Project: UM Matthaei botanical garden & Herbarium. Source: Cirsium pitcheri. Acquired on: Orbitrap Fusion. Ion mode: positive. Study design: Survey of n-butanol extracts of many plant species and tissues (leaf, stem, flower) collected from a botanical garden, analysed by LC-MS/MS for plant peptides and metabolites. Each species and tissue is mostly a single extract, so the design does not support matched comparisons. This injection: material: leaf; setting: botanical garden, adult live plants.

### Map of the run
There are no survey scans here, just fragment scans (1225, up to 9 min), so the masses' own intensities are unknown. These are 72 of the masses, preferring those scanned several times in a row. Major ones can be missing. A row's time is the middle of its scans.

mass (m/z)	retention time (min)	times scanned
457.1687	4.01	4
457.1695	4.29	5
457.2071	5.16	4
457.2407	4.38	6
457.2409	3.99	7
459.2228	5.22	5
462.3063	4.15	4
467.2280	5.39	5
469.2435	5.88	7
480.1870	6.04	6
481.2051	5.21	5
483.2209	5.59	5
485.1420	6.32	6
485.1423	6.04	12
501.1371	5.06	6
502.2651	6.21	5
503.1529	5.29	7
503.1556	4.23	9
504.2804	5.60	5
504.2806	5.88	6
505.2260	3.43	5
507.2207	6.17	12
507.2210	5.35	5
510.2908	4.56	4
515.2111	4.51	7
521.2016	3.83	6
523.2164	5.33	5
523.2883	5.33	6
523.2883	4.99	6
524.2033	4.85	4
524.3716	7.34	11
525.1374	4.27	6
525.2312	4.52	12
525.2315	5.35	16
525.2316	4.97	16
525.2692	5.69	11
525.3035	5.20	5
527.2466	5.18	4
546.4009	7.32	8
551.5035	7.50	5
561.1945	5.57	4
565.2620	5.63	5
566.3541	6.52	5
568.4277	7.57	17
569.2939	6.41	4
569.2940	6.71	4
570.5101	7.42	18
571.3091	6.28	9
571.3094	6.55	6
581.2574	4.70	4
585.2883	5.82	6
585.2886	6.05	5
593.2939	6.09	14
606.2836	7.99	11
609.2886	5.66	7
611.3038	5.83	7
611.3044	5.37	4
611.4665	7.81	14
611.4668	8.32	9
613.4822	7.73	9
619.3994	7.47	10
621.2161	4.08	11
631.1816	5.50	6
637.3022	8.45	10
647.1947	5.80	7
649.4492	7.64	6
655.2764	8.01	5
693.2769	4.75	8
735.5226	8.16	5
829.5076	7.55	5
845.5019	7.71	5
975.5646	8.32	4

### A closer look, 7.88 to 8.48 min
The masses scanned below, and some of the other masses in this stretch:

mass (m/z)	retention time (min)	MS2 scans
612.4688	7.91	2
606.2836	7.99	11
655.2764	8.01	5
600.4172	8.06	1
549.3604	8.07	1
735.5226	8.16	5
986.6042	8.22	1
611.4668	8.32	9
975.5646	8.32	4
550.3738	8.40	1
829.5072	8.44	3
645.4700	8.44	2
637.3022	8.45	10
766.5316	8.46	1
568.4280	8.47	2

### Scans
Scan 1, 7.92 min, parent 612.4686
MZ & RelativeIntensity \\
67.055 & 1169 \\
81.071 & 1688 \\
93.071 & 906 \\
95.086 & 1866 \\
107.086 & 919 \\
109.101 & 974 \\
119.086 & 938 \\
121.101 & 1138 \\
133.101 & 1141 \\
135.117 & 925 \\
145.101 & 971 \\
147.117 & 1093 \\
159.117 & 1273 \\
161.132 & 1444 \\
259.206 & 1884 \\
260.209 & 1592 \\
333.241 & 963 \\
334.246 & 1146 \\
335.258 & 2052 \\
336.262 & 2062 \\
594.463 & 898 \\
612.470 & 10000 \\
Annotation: Composition C39H63O5+; not identified further. The selected precursor is its M+1 isotope peak. Confidence 0.95.

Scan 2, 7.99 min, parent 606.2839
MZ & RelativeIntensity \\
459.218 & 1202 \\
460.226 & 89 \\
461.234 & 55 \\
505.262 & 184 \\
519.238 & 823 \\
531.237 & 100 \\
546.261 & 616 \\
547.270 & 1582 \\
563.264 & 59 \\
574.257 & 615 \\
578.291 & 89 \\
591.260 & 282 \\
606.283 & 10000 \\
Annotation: Mass differences fit CH4O to 574.257, C2H4O2 to 546.261.

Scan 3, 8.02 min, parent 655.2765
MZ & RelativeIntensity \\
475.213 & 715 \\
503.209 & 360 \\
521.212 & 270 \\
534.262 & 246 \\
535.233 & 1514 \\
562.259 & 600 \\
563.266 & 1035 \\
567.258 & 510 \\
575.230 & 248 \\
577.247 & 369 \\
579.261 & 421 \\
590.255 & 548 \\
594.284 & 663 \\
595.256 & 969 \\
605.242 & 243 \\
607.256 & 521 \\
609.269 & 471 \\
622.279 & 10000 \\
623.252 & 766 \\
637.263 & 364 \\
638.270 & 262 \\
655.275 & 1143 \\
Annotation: Tentative composition C36H39N4O8+.

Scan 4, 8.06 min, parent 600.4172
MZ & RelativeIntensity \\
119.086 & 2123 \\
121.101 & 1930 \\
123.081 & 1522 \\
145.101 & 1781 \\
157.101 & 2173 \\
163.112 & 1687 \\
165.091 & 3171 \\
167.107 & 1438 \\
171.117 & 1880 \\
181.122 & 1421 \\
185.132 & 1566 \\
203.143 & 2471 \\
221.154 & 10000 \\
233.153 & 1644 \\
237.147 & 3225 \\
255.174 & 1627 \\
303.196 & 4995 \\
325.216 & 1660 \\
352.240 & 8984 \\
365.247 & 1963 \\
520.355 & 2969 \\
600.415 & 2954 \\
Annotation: Fragments with one fitting formula: 171.117 C13H15+, 157.101 C12H13+, 145.101 C11H13+, 123.081 C8H11O+, 121.101 C9H13+, 119.086 C9H11+.

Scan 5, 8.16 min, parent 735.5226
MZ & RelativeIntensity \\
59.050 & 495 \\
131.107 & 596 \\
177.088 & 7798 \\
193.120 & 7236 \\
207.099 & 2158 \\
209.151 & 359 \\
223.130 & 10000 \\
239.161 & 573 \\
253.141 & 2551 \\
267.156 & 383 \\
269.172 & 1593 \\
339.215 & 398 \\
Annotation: Candidate ion formulas, none certain: C37H76NaO12+, score 0.49. Fragments with one fitting formula: 131.107 C7H15O2+.

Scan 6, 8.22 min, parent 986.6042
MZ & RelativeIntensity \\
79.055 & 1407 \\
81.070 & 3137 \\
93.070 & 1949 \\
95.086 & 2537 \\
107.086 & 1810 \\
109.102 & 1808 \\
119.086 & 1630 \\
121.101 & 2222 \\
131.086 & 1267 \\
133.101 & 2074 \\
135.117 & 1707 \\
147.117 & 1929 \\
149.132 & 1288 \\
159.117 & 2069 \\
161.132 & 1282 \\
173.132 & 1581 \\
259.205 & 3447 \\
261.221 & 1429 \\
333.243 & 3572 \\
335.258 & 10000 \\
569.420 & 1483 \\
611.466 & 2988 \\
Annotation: Fragments with one fitting formula: 173.132 C13H17+, 161.132 C12H17+, 159.117 C12H15+, 149.132 C11H17+, 147.117 C11H15+, 135.117 C10H15+, 133.101 C10H13+, 131.086 C10H11+, 121.101 C9H13+, 119.086 C9H11+, 109.102 C8H13+, 107.086 C8H11+, 95.086 C7H11+, 93.070 C7H9+, 81.070 C6H9+, 79.055 C6H7+.

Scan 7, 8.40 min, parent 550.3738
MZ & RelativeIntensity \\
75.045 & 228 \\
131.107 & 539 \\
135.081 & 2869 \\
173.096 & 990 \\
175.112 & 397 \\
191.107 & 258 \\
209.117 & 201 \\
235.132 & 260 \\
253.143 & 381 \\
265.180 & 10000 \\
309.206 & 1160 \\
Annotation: Tentatively CCCCOCCOCC(O)COc1ccc(C(C)(C)c2ccc(OCC(O)COCCCC)cc2)cc1 (C31H48O7, [M+NH4]+). Confidence 0.65.
Candidates for C31H48O7 [M+NH4]+, with the chance of each:
  CCCCOCCOCC(O)COc1ccc(C(C)(C)c2ccc(OCC(O)COCCCC)cc2)cc1 (65%)
  CC(C)COCCOCC(O)COc1ccc(C(C)(C)c2ccc(OCC(O)COCC(C)C)cc2)cc1 (in silico) (3%)
  none of these (32%)
Peak formulas, by exact mass:
  131.107 = C7H15O2+
  135.081 = C9H11O+
  173.096 = C12H13O+
  265.180 = C16H25O3+
  309.206 = C18H29O4+

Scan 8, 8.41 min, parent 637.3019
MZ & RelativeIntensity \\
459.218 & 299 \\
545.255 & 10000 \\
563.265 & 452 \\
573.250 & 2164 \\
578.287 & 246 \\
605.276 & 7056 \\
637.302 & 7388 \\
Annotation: Ion C37H41N4O6+, likely [M+H]+ of C37H40N4O6; structure open. Confidence 0.99. Class: Tetrapyrroles and derivatives.
Candidates for C37H40N4O6 [M+H]+, with the chance of each:
  C=Cc1c(C)c2cc3nc(c(CC(=O)OC)c4nc(cc5[nH]c(cc1[nH]2)c(C)c5CC)C(C)=C4C(=O)OC)C(=CCC(=O)OC)C3C (19%)
  C=Cc1c(C)c2cc3nc(c(CCC(=O)OC)c4nc(cc5[nH]c(cc1[nH]2)c(C)c5CC)C(C)=C4C(=O)OC)C(CCC(=O)O)=C3C (3%)
  none of these (78%)
Peak formulas, by exact mass:
  545.255 = C34H33N4O3+ (C3H8O3 lost)
  563.265 = C34H35N4O4+ (C3H6O2 lost)
  573.250 = C35H33N4O4+
  605.276 = C36H37N4O5+ (CH4O lost)
  637.302 = precursor

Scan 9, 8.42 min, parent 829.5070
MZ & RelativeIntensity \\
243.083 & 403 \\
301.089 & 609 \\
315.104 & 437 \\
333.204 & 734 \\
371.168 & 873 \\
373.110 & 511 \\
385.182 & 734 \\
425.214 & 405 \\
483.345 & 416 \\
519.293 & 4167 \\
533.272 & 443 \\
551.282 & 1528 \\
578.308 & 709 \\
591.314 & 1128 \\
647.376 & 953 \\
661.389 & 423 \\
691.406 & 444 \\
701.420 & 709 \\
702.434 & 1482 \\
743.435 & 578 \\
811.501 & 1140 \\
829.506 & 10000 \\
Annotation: Not annotated.

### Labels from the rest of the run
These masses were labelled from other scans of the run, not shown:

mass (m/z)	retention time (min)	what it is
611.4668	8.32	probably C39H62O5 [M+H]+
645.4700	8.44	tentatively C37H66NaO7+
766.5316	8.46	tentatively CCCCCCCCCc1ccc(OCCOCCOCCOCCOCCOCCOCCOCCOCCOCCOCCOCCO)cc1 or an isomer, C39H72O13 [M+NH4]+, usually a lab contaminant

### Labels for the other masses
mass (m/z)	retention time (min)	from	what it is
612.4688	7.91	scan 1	perhaps an isotope peak of C39H63O5+
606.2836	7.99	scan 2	unlabelled
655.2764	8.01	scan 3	tentatively C36H39N4O8+
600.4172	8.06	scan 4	unlabelled
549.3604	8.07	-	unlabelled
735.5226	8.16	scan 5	unlabelled
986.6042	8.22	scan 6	unlabelled
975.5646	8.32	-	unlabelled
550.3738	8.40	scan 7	tentatively CCCCOCCOCC(O)COc1ccc(C(C)(C)c2ccc(OCC(O)COCCCC)cc2)cc1, C31H48O7 [M+NH4]+, usually a lab contaminant
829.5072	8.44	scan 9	unlabelled
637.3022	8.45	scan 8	probably C37H40N4O6 [M+H]+
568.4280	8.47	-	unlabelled